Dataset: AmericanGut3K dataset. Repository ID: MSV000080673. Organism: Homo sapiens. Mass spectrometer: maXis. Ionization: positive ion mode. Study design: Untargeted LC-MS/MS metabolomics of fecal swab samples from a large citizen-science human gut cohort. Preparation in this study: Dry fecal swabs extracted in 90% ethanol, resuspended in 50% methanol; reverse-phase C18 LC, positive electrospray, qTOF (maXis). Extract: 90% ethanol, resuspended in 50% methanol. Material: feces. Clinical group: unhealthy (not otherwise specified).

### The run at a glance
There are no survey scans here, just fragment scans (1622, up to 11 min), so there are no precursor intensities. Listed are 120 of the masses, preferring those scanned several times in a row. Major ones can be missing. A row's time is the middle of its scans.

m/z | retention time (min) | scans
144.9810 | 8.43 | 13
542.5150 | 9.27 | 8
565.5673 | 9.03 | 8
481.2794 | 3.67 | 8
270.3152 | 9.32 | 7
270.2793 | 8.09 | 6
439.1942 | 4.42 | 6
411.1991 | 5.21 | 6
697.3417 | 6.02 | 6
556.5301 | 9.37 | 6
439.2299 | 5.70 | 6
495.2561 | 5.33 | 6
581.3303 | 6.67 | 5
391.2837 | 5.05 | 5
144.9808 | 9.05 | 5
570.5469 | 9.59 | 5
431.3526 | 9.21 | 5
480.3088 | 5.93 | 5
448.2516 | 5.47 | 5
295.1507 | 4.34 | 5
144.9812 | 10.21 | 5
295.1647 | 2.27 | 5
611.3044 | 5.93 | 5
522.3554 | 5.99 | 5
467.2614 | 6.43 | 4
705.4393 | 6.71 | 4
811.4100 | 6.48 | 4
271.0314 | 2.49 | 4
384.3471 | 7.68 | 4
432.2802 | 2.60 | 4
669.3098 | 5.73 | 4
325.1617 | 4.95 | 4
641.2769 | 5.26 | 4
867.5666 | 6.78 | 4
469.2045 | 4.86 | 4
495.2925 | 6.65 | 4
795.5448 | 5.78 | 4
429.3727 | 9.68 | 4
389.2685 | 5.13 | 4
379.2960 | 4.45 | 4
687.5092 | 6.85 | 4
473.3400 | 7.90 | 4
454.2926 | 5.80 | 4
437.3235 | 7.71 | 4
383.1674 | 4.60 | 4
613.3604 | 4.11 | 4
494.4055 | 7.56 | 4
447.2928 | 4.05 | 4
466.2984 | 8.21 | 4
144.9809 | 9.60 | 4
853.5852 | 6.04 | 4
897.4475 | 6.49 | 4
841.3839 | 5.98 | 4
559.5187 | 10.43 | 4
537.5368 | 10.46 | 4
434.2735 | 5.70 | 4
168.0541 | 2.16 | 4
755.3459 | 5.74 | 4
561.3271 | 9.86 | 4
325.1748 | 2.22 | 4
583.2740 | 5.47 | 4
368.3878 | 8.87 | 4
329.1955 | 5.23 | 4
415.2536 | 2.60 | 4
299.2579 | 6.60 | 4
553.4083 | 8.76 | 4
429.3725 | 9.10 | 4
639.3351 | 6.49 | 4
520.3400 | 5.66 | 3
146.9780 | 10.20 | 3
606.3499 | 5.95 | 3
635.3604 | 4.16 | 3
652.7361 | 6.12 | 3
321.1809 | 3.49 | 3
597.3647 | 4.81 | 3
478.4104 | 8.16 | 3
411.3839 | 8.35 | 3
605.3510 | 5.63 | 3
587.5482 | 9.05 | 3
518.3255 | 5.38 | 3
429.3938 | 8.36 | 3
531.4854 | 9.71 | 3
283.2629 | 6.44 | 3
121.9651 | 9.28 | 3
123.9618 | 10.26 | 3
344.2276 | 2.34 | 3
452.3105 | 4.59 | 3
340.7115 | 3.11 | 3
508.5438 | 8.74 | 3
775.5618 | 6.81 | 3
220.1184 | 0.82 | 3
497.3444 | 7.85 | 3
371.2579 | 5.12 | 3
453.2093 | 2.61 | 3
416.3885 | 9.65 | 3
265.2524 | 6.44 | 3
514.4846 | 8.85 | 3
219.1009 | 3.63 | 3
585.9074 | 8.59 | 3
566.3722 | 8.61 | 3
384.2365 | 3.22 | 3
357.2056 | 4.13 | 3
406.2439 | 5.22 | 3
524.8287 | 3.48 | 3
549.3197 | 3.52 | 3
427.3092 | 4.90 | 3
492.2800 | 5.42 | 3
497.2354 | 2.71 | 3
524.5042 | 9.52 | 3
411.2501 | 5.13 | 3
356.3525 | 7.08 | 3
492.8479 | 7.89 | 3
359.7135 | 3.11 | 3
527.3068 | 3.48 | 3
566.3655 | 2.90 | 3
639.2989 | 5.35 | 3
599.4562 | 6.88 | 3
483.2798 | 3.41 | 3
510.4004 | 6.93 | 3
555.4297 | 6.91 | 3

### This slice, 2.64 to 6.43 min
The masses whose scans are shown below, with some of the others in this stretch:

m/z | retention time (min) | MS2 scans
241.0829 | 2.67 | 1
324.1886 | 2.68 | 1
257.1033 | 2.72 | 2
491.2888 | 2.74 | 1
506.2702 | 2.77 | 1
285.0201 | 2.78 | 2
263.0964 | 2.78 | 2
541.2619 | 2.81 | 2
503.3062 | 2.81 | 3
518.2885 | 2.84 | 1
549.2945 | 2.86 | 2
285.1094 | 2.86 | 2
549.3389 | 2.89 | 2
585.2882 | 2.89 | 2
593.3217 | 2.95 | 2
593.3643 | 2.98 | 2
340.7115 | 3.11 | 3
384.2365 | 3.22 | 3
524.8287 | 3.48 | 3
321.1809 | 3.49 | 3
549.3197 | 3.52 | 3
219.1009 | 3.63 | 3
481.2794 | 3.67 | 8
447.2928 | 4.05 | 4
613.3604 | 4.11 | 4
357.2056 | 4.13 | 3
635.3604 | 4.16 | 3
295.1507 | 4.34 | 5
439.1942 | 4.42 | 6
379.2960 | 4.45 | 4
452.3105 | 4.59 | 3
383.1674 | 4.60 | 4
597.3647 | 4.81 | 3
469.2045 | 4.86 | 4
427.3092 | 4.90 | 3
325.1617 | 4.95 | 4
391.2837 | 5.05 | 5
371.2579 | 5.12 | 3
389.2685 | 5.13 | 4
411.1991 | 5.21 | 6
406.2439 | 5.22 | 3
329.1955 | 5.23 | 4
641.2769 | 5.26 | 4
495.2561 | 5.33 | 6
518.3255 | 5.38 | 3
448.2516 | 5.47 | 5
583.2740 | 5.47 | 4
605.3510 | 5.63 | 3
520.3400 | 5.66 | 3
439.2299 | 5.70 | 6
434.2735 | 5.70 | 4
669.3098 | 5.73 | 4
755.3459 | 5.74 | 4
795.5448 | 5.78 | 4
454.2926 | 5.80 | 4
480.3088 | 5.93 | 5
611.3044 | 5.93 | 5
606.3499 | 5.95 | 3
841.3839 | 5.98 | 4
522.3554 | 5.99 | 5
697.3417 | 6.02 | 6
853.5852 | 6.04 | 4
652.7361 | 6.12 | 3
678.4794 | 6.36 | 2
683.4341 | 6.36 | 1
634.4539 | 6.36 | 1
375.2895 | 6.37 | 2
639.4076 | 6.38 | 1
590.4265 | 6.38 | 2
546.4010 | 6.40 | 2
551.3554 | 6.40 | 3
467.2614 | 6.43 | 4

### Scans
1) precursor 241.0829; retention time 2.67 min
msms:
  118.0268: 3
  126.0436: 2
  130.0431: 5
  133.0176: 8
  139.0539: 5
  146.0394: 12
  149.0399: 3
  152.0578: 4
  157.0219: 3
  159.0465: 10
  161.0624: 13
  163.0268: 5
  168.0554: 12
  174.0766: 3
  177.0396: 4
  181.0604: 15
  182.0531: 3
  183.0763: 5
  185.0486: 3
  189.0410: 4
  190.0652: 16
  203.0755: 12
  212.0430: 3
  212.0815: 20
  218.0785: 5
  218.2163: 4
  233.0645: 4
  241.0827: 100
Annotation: Neutral losses: C2H4O2 to 181.0604. Formula: undetermined. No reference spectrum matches.

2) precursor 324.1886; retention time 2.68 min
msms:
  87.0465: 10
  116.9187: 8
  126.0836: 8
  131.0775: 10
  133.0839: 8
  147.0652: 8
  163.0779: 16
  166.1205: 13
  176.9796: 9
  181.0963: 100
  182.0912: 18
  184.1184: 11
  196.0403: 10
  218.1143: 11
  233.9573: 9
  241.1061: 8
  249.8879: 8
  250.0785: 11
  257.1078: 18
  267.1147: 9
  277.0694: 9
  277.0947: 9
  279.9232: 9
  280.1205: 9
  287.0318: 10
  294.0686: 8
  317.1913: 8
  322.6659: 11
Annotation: Tentative composition C14H27N3NaO4+. This ion alone may not settle the call. Confidence 0.68.
Peaks:
182.0912 C8H12N3O2+
181.0963 C9H13N2O2+
166.1205 C8H17NNaO+
147.0652 C6H11O4+

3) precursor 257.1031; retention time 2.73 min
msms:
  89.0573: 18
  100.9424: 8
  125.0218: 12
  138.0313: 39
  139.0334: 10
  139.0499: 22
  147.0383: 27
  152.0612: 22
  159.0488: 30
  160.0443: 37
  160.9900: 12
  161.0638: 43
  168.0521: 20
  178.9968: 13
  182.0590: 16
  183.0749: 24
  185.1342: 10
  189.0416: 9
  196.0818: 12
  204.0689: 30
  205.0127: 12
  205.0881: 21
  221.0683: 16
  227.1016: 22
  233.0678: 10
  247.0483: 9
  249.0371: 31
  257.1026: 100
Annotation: Low-mass fragments fit 139.0499 C6H7N2O2+. Formula: undetermined. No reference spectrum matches.

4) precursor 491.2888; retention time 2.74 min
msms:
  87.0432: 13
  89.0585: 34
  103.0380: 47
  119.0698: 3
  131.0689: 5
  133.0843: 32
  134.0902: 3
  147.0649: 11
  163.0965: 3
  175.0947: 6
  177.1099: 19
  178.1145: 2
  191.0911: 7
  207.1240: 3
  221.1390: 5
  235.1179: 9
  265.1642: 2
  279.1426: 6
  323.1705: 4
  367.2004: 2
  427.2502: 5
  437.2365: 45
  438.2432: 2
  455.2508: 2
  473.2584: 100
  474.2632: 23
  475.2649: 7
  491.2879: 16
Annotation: Tentative composition C28H44O5P+. The call may need more than this one scan.

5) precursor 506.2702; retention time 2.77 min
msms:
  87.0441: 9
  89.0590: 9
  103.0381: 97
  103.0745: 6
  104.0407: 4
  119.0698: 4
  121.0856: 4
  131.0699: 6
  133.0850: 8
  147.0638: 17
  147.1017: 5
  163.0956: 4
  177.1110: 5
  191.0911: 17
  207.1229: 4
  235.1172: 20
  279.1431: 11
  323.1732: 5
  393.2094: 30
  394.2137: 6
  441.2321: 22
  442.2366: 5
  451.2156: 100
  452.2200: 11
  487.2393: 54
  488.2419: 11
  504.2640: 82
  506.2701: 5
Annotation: Low-mass fragments fit 103.0381 C4H7O3+, 89.0590 C4H9O2+, 87.0441 C4H7O2+. Formula: undetermined. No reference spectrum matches.

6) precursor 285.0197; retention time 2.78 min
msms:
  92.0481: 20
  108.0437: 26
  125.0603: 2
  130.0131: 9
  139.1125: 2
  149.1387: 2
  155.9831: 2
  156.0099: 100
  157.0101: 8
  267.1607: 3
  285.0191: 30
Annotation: Likely Sulfachloropyridazine, Nc1ccc(S(=O)(=O)Nc2ccc(Cl)nn2)cc1 (C10H9ClN4O2S, [M+H]+). Confidence 0.89. Class: Benzene and substituted derivatives.
Peaks:
285.0191 C10H10ClN4O2S+ (precursor)
156.0099 C4H4N4OS+•
108.0437 C6H6NO+
Possible structures for C10H9ClN4O2S [M+H]+ (probability):
Sulfachloropyridazine, Nc1ccc(S(=O)(=O)Nc2ccc(Cl)nn2)cc1 89%
Sulfaclozine, Nc1ccc(S(=O)(=O)Nc2cncc(Cl)n2)cc1 4%
not listed 7%

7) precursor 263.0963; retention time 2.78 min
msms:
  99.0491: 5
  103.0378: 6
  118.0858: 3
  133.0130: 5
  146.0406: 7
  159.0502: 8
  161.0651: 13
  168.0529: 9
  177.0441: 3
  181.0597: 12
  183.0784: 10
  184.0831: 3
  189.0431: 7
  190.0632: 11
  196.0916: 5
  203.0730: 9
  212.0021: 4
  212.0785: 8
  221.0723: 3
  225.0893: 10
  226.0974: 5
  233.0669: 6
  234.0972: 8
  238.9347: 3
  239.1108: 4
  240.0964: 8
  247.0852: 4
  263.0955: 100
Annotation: Formula: undetermined. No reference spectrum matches.

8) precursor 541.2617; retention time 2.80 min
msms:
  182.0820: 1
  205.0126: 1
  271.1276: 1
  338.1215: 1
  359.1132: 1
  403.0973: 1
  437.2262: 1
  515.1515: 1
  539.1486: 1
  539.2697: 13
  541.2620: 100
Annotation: Tentative composition C22H46KO12+. This ion alone may not settle the call.

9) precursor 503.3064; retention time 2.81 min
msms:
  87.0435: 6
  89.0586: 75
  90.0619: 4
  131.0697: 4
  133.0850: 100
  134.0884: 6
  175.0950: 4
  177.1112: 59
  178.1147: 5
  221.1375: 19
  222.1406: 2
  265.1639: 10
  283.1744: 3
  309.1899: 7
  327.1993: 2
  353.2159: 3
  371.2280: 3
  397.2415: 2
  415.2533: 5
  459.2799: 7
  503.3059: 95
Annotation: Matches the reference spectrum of undecaethylene glycol. Formula C22H46O12, ion [M+H]+, structure OCCOCCOCCOCCOCCOCCOCCOCCOCCOCCOCCO. Regioisomers cannot be ruled out by MS2.
Peaks:
503.3059 C22H47O12+ (precursor)
327.1993 C14H31O8+
283.1744 C12H27O7+
265.1639 C12H25O6+
221.1375 C10H21O5+
177.1112 C8H17O4+
175.0950 C8H15O4+
133.0850 C6H13O3+
131.0697 C6H11O3+
89.0586 C4H9O2+
87.0435 C4H7O2+

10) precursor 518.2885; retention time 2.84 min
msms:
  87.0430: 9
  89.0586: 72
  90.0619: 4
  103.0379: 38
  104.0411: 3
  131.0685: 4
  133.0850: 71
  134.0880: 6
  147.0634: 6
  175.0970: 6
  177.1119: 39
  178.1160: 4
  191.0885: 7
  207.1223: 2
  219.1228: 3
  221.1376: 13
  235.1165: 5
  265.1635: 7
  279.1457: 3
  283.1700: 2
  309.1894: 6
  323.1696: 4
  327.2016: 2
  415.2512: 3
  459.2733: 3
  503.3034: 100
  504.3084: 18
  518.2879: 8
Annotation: Low-mass fragments fit 103.0379 C4H7O3+, 89.0586 C4H9O2+, 87.0430 C4H7O2+. Often a marker: 89.0586 (polyethylene glycol unit); isomers are possible. Formula: undetermined. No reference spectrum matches.

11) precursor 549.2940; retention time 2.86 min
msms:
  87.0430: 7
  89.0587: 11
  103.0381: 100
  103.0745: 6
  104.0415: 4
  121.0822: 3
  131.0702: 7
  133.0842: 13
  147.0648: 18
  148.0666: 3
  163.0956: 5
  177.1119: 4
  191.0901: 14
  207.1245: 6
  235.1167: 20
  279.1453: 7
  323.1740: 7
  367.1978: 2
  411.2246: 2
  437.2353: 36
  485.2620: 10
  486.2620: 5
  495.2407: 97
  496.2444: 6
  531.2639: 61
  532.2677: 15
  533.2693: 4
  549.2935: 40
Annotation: Low-mass fragments fit 103.0381 C4H7O3+, 89.0587 C4H9O2+, 87.0430 C4H7O2+. Formula: undetermined. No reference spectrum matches.

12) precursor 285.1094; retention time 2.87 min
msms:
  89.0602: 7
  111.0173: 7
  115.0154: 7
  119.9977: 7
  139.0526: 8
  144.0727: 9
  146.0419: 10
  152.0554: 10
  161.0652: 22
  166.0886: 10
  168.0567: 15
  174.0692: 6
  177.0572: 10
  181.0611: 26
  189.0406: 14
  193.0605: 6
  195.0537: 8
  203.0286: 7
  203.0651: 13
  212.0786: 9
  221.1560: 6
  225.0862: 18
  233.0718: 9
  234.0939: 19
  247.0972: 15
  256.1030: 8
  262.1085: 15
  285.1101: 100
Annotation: Tentative composition C15H18NaO4+. A better scan would help confirm this.

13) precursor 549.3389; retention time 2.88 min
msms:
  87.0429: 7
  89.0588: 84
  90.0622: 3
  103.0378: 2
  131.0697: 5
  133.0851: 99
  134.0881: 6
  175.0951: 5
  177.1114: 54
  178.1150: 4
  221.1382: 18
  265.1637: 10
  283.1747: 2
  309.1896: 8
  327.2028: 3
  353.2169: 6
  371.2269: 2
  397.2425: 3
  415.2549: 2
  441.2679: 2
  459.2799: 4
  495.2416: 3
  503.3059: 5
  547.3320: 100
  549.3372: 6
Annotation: Low-mass fragments fit 89.0588 C4H9O2+, 87.0429 C4H7O2+. Often a marker: 89.0588 (polyethylene glycol unit); isomers are possible. Formula: undetermined. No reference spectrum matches.

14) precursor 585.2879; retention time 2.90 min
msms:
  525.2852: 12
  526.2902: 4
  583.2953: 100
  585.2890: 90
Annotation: Tentative composition C24H50KO13+. A better scan would help confirm this.

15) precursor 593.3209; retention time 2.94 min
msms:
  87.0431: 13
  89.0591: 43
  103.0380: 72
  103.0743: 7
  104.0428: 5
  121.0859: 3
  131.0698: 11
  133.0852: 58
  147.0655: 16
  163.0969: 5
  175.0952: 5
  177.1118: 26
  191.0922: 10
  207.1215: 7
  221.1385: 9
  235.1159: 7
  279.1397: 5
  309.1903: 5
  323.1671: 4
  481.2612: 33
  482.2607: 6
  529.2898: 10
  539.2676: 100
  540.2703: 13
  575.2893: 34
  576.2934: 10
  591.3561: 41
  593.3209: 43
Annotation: Low-mass fragments fit 103.0380 C4H7O3+, 89.0591 C4H9O2+, 87.0431 C4H7O2+. Often a marker: 89.0591 (polyethylene glycol unit); isomers are possible. Candidate ion formulas, none certain: C34H45N2O7+ 0.11. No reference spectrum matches.

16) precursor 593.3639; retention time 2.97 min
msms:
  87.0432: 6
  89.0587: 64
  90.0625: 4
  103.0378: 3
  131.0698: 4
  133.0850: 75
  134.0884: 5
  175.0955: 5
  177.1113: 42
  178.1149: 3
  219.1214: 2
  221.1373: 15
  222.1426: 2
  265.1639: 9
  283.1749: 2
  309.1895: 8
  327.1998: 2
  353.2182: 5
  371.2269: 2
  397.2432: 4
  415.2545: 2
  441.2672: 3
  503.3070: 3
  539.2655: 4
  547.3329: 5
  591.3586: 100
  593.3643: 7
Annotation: Low-mass fragments fit 89.0587 C4H9O2+, 87.0432 C4H7O2+. Often a marker: 89.0587 (polyethylene glycol unit); isomers are possible. Formula: undetermined. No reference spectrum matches.

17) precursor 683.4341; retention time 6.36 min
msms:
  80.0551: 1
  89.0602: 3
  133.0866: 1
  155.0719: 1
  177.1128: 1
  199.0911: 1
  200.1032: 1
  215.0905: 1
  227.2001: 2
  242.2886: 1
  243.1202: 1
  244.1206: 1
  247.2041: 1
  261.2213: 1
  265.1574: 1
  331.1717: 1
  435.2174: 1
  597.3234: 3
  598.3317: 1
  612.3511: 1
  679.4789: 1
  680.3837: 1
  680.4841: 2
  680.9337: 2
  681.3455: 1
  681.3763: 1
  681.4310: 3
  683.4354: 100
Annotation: Tentative composition C35H64NaO11+. This ion alone may not settle the call.

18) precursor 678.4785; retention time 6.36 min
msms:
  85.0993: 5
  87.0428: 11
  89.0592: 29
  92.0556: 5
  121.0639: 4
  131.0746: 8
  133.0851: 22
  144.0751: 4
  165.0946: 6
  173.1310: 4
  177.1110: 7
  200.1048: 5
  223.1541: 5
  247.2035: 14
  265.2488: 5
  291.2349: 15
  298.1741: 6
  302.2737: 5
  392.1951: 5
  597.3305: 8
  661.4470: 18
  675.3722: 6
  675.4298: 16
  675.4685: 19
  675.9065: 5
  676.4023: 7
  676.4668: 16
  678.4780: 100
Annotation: Ion C35H68NO11+, likely [M+NH4]+ of C35H64O11; structure open.

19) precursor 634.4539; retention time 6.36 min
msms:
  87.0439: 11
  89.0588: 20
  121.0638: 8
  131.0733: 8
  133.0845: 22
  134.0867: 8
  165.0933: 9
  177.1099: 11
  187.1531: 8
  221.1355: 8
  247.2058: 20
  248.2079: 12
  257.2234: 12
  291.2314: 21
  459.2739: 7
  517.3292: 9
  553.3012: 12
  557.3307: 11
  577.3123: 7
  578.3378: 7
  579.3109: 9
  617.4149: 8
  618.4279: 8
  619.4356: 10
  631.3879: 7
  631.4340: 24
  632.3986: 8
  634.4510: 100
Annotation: Tentative composition C33H64NO10+. A better scan would help confirm this.

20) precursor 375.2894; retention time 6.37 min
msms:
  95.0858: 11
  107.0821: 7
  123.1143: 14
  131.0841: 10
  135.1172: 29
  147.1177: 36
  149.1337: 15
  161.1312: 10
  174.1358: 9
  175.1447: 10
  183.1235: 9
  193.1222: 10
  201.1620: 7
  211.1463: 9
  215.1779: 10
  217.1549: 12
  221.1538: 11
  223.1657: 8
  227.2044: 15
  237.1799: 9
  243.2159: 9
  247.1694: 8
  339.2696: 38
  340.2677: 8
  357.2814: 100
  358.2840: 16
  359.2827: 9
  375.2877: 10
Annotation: The ion is C24H39O3+. A better scan would help confirm this.

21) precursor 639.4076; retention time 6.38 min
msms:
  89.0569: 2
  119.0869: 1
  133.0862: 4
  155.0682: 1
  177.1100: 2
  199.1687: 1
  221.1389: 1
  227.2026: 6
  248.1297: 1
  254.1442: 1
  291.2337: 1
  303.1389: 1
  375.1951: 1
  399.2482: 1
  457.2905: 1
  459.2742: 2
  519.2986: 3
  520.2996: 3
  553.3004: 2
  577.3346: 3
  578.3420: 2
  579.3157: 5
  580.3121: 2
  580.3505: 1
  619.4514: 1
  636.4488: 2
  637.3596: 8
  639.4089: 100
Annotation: Tentative composition C33H60NaO10+. A better scan would help confirm this.

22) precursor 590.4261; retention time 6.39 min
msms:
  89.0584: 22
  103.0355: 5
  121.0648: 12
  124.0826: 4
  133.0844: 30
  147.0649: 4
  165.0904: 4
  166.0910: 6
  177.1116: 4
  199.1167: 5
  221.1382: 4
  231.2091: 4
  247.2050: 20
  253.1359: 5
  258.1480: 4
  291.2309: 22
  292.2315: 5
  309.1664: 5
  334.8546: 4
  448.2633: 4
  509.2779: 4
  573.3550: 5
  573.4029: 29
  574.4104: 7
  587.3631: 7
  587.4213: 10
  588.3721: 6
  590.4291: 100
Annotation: The ion is C31H60NO9+. A better scan would help confirm this.

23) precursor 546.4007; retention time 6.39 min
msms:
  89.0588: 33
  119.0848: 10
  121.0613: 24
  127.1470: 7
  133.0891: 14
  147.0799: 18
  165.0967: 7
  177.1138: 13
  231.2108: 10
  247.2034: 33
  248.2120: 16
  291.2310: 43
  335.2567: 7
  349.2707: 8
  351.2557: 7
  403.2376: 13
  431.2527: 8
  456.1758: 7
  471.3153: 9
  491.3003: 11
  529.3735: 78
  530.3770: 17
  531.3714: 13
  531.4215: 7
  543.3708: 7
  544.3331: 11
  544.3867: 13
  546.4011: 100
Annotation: Ion C29H56NO8+, likely [M+NH4]+ of C29H52O8; structure open. Confidence 0.75.
Peaks:
546.4011 C29H56NO8+ (precursor)
529.3735 C29H53O8+ (loss of NH3)
471.3153 C25H45NO7+•
291.2310 C19H31O2+
248.2120 C17H28O+•
231.2108 C17H27+
147.0799 C10H11O+
127.1470 C9H19+
119.0848 C9H11+
Possible structures for C29H52O8 [M+NH4]+ (probability):
CCCCCCCCCc1ccc(OCCOCCOCCOCCOCCOCCOCCO)cc1 44%
CCCCCCCCCc1ccccc1OCCOCCOCCOCCOCCOCCOCCO 4%
not listed 52%

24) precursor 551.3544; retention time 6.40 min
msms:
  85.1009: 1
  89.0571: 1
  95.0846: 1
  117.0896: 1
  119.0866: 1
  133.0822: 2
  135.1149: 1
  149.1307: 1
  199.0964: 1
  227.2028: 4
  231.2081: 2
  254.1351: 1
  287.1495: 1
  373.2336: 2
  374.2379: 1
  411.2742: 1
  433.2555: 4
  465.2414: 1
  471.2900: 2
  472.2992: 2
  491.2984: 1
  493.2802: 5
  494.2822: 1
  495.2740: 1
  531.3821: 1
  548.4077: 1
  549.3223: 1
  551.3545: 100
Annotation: Comes out with scan 23, and together they fit one molecule, C29H52O8, as [M+NH4]+ there and [M+Na]+ here. The ion is then C29H52NaO8+.
Peaks:
551.3545 C29H52NaO8+ (precursor)
491.2984 C26H44NaO7+ (loss of C3H8O)
471.2900 C23H44NaO8+ (loss of C6H8)
433.2555 C23H38NaO6+
411.2742 C23H39O6+
373.2336 C21H34NaO4+
287.1495 C14H23O6+
199.0964 C10H15O4+
95.0846 C7H11+
85.1009 C6H13+

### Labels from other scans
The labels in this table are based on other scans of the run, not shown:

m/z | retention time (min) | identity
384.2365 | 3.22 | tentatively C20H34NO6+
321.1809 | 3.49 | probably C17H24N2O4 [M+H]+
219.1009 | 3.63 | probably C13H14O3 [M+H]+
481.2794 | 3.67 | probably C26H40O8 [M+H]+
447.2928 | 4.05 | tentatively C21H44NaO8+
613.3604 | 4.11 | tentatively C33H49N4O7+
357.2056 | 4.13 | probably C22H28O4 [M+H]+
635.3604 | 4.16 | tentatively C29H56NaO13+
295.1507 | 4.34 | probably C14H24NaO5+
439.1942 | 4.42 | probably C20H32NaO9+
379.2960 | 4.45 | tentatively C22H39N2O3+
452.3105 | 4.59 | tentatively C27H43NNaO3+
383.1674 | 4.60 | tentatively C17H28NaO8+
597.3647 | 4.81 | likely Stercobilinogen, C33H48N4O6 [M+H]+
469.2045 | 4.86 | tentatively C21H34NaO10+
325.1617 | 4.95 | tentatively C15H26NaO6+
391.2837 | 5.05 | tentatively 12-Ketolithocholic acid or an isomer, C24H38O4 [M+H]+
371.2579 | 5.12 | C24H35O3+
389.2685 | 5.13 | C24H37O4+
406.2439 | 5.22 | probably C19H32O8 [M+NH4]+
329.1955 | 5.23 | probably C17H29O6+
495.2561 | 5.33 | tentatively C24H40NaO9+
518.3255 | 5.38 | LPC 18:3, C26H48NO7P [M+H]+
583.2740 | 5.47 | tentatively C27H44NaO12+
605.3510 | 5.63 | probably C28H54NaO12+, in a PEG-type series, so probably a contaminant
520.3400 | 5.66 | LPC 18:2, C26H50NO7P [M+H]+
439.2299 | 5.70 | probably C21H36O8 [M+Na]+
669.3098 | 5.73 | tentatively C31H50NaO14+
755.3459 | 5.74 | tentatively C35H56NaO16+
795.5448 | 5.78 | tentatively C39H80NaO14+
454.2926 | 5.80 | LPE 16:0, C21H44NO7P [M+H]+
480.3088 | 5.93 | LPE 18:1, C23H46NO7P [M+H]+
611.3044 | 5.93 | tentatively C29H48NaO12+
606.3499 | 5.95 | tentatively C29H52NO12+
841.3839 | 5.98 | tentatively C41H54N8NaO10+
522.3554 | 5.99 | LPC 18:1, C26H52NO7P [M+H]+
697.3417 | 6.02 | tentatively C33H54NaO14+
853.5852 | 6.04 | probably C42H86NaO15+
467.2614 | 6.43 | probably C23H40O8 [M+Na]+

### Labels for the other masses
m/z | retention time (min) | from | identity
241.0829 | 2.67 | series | likely a PEG-type polymer or detergent, in a series with steps of C2H4O
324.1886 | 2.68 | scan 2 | tentatively C14H27N3NaO4+
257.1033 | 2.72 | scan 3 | unknown
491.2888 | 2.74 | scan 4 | tentatively C28H44O5P+
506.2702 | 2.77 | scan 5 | unknown
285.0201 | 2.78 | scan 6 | likely Sulfachloropyridazine, C10H9ClN4O2S [M+H]+, often an added standard
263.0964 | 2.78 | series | likely a PEG-type polymer or detergent, in a series with steps of C2H4O
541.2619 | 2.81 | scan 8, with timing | probably [M+K]+ of the molecule that gives 503.3062 (putatively undecaethylene glycol), usually a lab contaminant
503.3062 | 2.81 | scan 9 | putatively undecaethylene glycol, C22H46O12 [M+H]+, usually a lab contaminant
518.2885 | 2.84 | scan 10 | unknown
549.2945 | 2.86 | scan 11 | unknown
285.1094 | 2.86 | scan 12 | tentatively C15H18NaO4+, in a PEG-type series, so probably a contaminant
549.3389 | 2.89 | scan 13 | unknown
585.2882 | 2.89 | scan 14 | tentatively C24H50KO13+
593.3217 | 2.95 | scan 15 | unknown
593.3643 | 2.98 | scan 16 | unknown
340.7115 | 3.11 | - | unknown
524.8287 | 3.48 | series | likely a PEG-type polymer or detergent, in a series with steps of C2H4O
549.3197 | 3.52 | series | likely a PEG-type polymer or detergent, in a series with steps of C2H4O
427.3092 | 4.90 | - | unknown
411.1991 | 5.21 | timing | probably [M+Na]+ of the molecule that gives 406.2439 (C19H32O8)
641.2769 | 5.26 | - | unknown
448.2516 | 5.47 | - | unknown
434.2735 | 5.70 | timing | probably [M+NH4]+ of the molecule that gives 439.2299 (C21H36O8)
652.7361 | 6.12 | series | likely a PEG-type polymer or detergent, in a series with steps of C2H4O
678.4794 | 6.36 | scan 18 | probably C35H64O11 [M+NH4]+, in a PEG-type series, so probably a contaminant
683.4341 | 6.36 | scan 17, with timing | probably [M+Na]+ of the molecule that gives 678.4794 (C35H64O11), in a PEG-type series, so probably a contaminant
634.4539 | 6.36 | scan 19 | tentatively C33H64NO10+, in a PEG-type series, so probably a contaminant
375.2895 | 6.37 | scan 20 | probably C24H39O3+
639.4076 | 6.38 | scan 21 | tentatively C33H60NaO10+, in a PEG-type series, so probably a contaminant
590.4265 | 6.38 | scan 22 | probably C31H60NO9+, in a PEG-type series, so probably a contaminant
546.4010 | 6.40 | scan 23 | probably C29H52O8 [M+NH4]+, in a PEG-type series, so probably a contaminant
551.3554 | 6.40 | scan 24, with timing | probably [M+Na]+ of the molecule that gives 546.4010 (C29H52O8), in a PEG-type series, so probably a contaminant

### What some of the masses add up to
- At 2.81 min, 2 masses probably come from one molecule, putatively undecaethylene glycol (C22H46O12), usually a lab contaminant: 503.3062 [M+H]+ and 541.2619 [M+K]+.
- At 5.22 min, 2 masses probably come from one molecule, C19H32O8: 406.2439 [M+NH4]+ and 411.1991 [M+Na]+.
- At 5.70 min, 2 masses probably come from one molecule, C21H36O8: 439.2299 [M+Na]+ and 434.2735 [M+NH4]+.
- At 6.36 min, 2 masses probably come from one molecule, C35H64O11, in a PEG-type series, so probably a contaminant: 678.4794 [M+NH4]+ and 683.4341 [M+Na]+.
- At 6.40 min, 2 masses probably come from one molecule, C29H52O8, in a PEG-type series, so probably a contaminant: 546.4010 [M+NH4]+ and 551.3554 [M+Na]+.